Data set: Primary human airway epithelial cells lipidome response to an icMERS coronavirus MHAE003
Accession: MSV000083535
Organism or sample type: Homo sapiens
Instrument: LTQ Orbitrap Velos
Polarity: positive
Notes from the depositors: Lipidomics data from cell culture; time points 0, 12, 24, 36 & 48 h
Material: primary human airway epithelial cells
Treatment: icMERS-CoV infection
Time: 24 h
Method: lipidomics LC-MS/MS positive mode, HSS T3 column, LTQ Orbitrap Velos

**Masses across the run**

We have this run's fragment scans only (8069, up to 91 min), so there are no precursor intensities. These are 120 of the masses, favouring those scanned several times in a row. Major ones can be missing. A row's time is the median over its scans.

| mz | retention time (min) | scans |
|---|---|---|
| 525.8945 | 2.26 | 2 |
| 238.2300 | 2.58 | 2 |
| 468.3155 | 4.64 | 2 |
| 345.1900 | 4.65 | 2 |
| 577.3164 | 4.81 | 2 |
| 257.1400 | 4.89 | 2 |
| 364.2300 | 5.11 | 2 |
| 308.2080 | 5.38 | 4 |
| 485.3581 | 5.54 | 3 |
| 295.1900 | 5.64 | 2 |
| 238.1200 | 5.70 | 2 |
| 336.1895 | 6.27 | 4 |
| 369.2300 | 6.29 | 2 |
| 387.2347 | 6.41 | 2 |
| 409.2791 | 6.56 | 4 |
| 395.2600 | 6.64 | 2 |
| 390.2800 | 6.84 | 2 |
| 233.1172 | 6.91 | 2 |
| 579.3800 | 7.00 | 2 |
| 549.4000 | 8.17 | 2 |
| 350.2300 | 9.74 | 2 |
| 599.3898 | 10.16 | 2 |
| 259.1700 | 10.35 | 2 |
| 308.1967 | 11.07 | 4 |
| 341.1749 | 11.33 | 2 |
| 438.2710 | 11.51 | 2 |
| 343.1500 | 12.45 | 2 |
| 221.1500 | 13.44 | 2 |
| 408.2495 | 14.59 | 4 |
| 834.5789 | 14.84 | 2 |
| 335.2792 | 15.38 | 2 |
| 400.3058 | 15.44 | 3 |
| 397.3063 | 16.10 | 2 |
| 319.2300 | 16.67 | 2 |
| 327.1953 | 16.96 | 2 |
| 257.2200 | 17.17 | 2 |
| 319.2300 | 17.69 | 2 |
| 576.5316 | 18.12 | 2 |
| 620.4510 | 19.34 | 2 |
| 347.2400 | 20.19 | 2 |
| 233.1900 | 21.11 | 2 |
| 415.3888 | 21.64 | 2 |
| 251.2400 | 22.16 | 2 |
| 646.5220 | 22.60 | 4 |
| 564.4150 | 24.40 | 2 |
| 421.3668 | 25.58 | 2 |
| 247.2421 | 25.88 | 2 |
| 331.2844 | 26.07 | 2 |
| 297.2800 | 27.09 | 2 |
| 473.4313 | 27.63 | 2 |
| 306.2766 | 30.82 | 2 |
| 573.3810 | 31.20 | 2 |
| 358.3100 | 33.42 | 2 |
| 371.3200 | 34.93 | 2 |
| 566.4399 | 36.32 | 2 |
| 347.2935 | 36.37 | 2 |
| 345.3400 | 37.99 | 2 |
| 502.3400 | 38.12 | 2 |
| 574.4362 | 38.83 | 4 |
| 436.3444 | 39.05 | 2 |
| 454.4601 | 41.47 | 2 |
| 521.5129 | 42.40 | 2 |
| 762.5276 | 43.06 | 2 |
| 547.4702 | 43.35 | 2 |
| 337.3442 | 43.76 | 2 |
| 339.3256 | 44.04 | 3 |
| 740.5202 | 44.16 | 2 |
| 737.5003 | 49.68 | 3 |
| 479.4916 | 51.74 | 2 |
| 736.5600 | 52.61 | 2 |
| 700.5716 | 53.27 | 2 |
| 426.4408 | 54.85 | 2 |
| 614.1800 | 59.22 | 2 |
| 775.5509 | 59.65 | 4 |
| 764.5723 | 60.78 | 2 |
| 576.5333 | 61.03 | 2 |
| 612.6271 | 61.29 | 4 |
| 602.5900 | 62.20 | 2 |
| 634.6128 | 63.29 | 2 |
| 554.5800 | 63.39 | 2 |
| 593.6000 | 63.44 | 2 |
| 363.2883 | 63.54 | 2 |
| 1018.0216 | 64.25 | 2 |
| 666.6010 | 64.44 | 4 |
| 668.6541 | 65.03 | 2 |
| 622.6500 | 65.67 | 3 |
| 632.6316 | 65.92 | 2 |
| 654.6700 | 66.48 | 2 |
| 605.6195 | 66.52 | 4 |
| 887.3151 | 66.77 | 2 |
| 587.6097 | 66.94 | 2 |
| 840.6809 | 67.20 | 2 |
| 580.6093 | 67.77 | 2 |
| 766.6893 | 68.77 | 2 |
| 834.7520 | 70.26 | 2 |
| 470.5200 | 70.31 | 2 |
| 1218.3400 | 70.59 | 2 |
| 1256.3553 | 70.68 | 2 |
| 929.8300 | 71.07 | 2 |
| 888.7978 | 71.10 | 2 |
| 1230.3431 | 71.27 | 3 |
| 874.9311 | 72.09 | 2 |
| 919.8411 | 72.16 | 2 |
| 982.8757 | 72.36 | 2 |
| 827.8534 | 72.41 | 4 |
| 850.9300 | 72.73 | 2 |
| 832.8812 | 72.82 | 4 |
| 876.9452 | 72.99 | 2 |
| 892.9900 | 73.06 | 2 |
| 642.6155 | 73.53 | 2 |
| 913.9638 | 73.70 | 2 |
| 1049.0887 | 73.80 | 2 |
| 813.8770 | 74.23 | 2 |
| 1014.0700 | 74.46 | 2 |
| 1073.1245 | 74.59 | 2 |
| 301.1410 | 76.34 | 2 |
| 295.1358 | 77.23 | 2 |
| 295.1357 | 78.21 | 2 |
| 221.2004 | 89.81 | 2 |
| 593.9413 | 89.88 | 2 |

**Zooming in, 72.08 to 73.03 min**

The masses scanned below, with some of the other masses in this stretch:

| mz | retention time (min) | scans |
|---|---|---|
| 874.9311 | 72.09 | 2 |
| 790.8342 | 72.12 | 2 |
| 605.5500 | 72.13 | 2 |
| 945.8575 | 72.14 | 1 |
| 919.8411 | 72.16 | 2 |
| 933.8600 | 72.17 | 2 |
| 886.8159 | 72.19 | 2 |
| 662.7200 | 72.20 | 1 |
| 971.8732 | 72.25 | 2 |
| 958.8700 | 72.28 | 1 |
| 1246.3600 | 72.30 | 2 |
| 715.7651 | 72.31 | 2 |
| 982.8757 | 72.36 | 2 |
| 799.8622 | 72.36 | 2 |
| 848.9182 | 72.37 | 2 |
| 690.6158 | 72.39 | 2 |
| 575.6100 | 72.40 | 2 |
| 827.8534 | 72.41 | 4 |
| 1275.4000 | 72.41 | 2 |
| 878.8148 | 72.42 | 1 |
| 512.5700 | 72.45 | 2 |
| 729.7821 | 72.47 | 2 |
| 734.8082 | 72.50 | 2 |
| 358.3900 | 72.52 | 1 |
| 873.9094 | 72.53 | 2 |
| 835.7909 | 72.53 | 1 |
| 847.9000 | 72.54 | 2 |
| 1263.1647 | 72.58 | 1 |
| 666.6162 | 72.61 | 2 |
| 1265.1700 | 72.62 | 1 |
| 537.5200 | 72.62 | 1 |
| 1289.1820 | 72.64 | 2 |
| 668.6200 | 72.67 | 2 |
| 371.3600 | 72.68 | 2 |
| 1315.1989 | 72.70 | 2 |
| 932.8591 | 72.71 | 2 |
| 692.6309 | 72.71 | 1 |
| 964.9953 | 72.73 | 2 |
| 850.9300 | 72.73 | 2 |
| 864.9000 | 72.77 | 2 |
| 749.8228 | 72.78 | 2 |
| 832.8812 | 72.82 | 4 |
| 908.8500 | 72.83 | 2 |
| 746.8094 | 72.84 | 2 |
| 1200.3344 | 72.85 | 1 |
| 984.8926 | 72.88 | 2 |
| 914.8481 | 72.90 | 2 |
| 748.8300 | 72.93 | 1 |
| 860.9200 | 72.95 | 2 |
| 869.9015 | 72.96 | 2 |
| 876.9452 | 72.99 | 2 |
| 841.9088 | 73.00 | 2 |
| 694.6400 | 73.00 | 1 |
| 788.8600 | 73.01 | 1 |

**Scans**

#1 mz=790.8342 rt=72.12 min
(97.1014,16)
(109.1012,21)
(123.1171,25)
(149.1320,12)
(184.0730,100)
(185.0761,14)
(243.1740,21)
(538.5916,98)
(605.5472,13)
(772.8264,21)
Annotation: Precursor loses H2O to 772.8264. Small ions: 149.1320 C11H17+, 123.1171 C9H15+, 109.1012 C8H13+, 97.1014 C7H13+. Formula: undetermined. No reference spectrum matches.

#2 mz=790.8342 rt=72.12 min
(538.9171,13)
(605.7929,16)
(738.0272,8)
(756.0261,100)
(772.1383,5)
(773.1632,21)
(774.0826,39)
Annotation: Tentative composition C53H108NO2+. A better scan would help confirm this. Some main peaks are unassigned, so the spectrum may be mixed.

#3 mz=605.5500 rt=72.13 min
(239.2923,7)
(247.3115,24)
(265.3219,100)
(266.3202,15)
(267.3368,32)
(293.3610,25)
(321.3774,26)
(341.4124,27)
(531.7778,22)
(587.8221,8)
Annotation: Tentative composition C39H73O4+.

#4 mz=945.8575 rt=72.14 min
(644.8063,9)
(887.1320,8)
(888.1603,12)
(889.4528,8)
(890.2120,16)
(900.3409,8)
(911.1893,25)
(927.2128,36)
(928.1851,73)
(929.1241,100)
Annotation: Tentative composition C59H113N2O6+. Another ion of the same compound would help confirm this. Some main peaks are unassigned, so the spectrum may be mixed.

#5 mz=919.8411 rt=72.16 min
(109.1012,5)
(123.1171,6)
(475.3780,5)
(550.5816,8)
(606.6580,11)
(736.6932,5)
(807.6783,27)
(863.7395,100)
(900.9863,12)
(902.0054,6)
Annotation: Small ions: 123.1171 C9H15+, 109.1012 C8H13+. Formula: undetermined. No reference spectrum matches.

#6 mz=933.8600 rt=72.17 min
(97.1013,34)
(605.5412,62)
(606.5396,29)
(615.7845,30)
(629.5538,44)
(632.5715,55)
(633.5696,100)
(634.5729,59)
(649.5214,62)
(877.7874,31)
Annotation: Tentative composition C58H113N2O6+. A better scan would help confirm this.
Assigned peaks: 634.5729 C40H76NO4+ | 633.5696 C40H75NO4+• | 605.5412 C38H71NO4+• | 97.1013 C7H13+

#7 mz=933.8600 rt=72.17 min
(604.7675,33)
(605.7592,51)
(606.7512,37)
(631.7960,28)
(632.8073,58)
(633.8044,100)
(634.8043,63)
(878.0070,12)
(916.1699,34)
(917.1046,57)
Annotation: Tentative composition C58H113N2O6+. A better scan would help confirm this.

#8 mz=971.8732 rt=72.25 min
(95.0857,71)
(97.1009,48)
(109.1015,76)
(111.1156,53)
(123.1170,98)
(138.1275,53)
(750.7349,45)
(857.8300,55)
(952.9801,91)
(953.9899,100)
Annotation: Tentative composition C61H115N2O6+. Another ion of the same compound would help confirm this.

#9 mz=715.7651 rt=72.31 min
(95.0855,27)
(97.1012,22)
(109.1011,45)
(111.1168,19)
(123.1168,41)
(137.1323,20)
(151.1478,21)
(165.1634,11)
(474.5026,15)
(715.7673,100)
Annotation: Small ions: 165.1634 C12H21+, 151.1478 C11H19+, 137.1323 C10H17+, 123.1168 C9H15+, 111.1168 C8H15+, 109.1011 C8H13+, 97.1012 C7H13+, 95.0855 C7H11+. Tentative formulas, best first: C50H99O+ 0.40. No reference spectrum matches.

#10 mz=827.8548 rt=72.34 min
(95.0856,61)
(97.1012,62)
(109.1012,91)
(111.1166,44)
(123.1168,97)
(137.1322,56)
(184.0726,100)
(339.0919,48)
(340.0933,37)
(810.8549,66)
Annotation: Small ions: 137.1322 C10H17+, 123.1168 C9H15+, 111.1166 C8H15+, 109.1012 C8H13+, 97.1012 C7H13+, 95.0856 C7H11+. Formula: undetermined. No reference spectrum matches.

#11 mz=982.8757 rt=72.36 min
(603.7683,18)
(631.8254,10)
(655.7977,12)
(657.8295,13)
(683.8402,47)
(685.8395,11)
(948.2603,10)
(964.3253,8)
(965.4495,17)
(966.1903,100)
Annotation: Tentative composition C63H116NO6+. Some main peaks are unassigned, so the spectrum may be mixed.

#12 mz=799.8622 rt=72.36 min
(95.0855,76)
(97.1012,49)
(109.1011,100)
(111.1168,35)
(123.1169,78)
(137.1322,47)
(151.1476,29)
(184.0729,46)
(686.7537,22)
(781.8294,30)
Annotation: Small ions: 151.1476 C11H19+, 137.1322 C10H17+, 123.1169 C9H15+, 111.1168 C8H15+, 109.1011 C8H13+, 97.1012 C7H13+, 95.0855 C7H11+. Formula: undetermined. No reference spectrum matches.

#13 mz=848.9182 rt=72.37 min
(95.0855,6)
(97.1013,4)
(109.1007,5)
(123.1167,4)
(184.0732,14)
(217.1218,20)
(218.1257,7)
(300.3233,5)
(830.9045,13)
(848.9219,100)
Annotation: Small ions: 123.1167 C9H15+, 109.1007 C8H13+, 97.1013 C7H13+, 95.0855 C7H11+. Formula: undetermined. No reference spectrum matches.

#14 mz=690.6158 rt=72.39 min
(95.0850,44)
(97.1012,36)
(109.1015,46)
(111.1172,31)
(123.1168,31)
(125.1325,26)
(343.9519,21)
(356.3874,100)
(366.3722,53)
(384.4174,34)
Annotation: Tentative composition C47H80NO2+. A better scan would help confirm this.
Assigned peaks: 384.4174 C25H54NO+ | 366.3722 C24H48NO+ | 356.3874 C23H50NO+ | 125.1325 C9H17+ | 123.1168 C9H15+ | 111.1172 C8H15+ | 109.1015 C8H13+ | 97.1012 C7H13+ | 95.0850 C7H11+

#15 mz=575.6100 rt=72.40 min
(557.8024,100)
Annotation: Composition C40H79O+; not identified further. A better scan would help confirm this. Some main peaks are unassigned, so the spectrum may be mixed.

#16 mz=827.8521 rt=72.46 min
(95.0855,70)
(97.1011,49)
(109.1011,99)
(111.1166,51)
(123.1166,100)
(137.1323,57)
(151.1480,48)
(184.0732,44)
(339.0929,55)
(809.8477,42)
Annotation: Small ions: 151.1480 C11H19+, 137.1323 C10H17+, 123.1166 C9H15+, 111.1166 C8H15+, 109.1011 C8H13+, 97.1011 C7H13+, 95.0855 C7H11+. Formula: undetermined. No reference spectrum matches.

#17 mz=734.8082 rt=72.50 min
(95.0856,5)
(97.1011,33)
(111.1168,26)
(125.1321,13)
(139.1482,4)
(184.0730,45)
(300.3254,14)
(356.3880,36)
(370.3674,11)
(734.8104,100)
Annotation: Small ions: 139.1482 C10H19+, 125.1321 C9H17+, 111.1168 C8H15+, 97.1011 C7H13+, 95.0856 C7H11+. Formula: undetermined. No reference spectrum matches.

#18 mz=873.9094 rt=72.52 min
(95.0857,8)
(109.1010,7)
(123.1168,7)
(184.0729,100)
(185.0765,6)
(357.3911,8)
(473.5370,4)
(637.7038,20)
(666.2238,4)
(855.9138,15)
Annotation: Small ions: 123.1168 C9H15+, 109.1010 C8H13+, 95.0857 C7H11+. Formula: undetermined. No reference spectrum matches.

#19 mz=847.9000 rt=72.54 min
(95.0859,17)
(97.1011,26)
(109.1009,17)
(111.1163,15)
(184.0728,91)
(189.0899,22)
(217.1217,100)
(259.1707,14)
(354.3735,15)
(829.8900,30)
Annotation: Precursor loses H2O to 829.8900. Small ions: 111.1163 C8H15+, 109.1009 C8H13+, 97.1011 C7H13+, 95.0859 C7H11+. Formula: undetermined. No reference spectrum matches.

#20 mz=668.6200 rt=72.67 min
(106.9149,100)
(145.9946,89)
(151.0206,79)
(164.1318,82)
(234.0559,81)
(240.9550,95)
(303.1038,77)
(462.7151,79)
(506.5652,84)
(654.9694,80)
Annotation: Tentative composition C41H82NO5+. A better scan would help confirm this.

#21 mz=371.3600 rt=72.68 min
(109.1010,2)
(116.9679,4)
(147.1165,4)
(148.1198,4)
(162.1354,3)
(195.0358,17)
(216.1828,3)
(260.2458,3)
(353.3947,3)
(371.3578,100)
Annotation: Small ions: 147.1165 C11H15+, 109.1010 C8H13+. Formula: undetermined. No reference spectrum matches.

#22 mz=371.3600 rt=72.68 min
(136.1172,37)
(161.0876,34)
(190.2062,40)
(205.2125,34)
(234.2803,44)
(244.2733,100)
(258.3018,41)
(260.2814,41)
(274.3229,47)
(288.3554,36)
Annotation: Formula: undetermined. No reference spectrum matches.

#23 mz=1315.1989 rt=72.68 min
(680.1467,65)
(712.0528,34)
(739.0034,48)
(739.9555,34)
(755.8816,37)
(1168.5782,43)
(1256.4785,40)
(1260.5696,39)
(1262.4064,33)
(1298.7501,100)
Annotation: Tentative composition C90H156NO4+. Another ion of the same compound would help confirm this. Some main peaks are unassigned, so the spectrum may be mixed.

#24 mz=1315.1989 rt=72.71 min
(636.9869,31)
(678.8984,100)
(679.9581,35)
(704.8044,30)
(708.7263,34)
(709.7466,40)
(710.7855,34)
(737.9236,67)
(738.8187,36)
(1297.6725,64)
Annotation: Tentative composition C90H156NO4+. Another ion of the same compound would help confirm this. Some main peaks are unassigned, so the spectrum may be mixed.

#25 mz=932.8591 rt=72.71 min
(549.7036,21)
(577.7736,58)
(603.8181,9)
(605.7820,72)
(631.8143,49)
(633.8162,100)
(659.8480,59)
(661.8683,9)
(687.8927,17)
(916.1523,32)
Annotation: Tentative composition C59H114NO6+. A better scan would help confirm this.

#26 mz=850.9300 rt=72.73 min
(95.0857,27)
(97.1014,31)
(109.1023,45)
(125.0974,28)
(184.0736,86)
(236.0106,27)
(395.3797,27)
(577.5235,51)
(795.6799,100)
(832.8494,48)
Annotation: Small ions: 97.1014 C7H13+, 95.0857 C7H11+. Formula: undetermined. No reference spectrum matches.

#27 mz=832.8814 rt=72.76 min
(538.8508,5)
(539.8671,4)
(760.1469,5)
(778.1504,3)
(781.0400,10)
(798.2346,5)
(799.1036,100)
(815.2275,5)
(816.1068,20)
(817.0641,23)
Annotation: Tentative composition C56H114NO2+. A better scan would help confirm this. Some main peaks are unassigned, so the spectrum may be mixed.

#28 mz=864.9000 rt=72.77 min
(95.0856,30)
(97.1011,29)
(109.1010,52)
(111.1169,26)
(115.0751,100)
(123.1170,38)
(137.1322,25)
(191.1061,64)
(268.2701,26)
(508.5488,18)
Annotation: Small ions: 137.1322 C10H17+, 123.1170 C9H15+, 111.1169 C8H15+, 109.1010 C8H13+, 97.1011 C7H13+, 95.0856 C7H11+. Formula: undetermined. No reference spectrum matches.

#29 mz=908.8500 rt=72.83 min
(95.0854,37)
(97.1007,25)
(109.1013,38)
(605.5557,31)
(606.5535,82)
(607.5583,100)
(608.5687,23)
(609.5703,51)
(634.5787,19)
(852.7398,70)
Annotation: Small ions: 109.1013 C8H13+, 97.1007 C7H13+, 95.0854 C7H11+. Formula: undetermined. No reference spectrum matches.

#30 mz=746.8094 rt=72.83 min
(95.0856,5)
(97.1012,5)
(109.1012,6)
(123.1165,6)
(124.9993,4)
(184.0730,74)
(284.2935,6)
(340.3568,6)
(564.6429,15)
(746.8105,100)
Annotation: Small ions: 123.1165 C9H15+, 109.1012 C8H13+, 97.1012 C7H13+, 95.0856 C7H11+. Formula: undetermined. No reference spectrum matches.

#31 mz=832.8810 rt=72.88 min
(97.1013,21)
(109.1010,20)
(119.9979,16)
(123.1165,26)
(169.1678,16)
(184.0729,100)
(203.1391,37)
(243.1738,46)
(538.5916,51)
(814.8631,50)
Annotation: Small ions: 123.1165 C9H15+, 109.1010 C8H13+, 97.1013 C7H13+. Formula: undetermined. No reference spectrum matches.

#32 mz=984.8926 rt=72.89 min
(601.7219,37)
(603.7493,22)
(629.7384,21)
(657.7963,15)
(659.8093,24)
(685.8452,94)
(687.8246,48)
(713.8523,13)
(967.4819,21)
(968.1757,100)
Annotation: Tentative composition C63H118NO6+.

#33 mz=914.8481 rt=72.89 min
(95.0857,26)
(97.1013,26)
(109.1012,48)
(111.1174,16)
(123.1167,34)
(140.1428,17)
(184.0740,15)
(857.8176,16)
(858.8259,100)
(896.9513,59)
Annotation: Tentative composition C59H112NO5+. A better scan would help confirm this.
Assigned peaks: 858.8259 C56H108NO4+ loss of C3H4O | 857.8176 C56H107NO4+• | 123.1167 C9H15+ | 111.1174 C8H15+ | 109.1012 C8H13+ | 97.1013 C7H13+ | 95.0857 C7H11+

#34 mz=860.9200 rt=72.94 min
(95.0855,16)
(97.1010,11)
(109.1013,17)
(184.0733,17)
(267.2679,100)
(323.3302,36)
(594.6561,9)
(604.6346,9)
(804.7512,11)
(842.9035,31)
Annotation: Small ions: 109.1013 C8H13+, 97.1010 C7H13+, 95.0855 C7H11+. Formula: undetermined. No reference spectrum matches.

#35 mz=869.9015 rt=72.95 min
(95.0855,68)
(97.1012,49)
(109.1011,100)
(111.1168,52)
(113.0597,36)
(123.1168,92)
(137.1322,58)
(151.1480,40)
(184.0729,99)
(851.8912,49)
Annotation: Precursor loses H2O to 851.8912. Small ions: 151.1480 C11H19+, 137.1322 C10H17+, 123.1168 C9H15+, 111.1168 C8H15+, 109.1011 C8H13+, 97.1012 C7H13+, 95.0855 C7H11+. Formula: undetermined. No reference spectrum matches.

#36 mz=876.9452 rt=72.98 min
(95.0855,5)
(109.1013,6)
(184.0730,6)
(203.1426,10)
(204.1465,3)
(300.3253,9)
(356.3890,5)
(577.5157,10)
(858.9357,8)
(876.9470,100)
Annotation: Precursor loses H2O to 858.9357. Small ions: 109.1013 C8H13+, 95.0855 C7H11+. Formula: undetermined. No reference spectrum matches.

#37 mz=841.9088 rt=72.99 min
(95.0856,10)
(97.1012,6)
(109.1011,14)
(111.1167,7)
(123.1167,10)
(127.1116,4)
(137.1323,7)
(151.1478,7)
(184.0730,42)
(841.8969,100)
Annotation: Small ions: 151.1478 C11H19+, 137.1323 C10H17+, 123.1167 C9H15+, 111.1167 C8H15+, 109.1011 C8H13+, 97.1012 C7H13+, 95.0856 C7H11+. Formula: undetermined. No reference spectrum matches.

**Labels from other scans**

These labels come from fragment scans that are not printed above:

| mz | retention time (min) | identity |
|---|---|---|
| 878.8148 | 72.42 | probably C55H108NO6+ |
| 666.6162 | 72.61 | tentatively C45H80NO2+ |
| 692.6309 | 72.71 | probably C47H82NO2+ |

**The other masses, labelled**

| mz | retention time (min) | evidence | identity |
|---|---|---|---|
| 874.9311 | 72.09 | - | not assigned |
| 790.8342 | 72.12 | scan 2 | tentatively C53H108NO2+ (the spectrum may be mixed) |
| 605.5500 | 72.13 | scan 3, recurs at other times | tentatively C39H73O4+ (perhaps background, or a peak's tail) |
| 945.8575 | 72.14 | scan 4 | tentatively C59H113N2O6+ (the spectrum may be mixed) |
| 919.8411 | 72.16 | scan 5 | not assigned |
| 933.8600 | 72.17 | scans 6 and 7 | tentatively C58H113N2O6+ |
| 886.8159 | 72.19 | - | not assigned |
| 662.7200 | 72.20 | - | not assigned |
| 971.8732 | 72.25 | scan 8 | tentatively C61H115N2O6+ |
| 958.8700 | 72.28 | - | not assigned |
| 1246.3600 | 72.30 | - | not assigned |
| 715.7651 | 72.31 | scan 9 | not assigned |
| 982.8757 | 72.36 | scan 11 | tentatively C63H116NO6+ (the spectrum may be mixed) |
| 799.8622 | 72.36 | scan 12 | not assigned |
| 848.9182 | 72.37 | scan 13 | not assigned |
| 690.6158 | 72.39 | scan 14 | tentatively C47H80NO2+ |
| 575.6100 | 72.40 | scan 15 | probably C40H79O+ (the spectrum may be mixed) |
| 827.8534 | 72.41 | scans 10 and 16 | not assigned |
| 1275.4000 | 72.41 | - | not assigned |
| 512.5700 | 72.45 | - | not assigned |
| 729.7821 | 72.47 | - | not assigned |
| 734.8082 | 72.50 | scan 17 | not assigned |
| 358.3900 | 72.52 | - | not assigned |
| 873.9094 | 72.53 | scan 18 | not assigned |
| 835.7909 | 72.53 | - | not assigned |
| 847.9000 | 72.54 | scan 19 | not assigned |
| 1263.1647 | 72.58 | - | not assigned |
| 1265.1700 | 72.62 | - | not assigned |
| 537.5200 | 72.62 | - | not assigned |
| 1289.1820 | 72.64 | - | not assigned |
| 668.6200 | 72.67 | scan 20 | tentatively C41H82NO5+ |
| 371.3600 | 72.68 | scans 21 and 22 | not assigned |
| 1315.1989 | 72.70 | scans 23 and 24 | tentatively C90H156NO4+ (the spectrum may be mixed) |
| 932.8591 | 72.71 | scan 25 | tentatively C59H114NO6+ |
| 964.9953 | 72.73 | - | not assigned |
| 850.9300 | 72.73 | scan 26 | not assigned |
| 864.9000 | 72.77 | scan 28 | not assigned |
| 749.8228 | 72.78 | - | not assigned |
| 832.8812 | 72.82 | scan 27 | tentatively C56H114NO2+ (the spectrum may be mixed) |
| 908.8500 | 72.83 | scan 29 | not assigned |
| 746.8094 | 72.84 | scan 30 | not assigned |
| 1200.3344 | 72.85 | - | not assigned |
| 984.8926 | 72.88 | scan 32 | tentatively C63H118NO6+ |
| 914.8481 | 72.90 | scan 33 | tentatively C59H112NO5+ |
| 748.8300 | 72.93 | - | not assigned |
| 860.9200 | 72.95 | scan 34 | not assigned |
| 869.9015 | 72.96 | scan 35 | not assigned |
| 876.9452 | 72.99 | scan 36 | not assigned |
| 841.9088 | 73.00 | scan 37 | not assigned |
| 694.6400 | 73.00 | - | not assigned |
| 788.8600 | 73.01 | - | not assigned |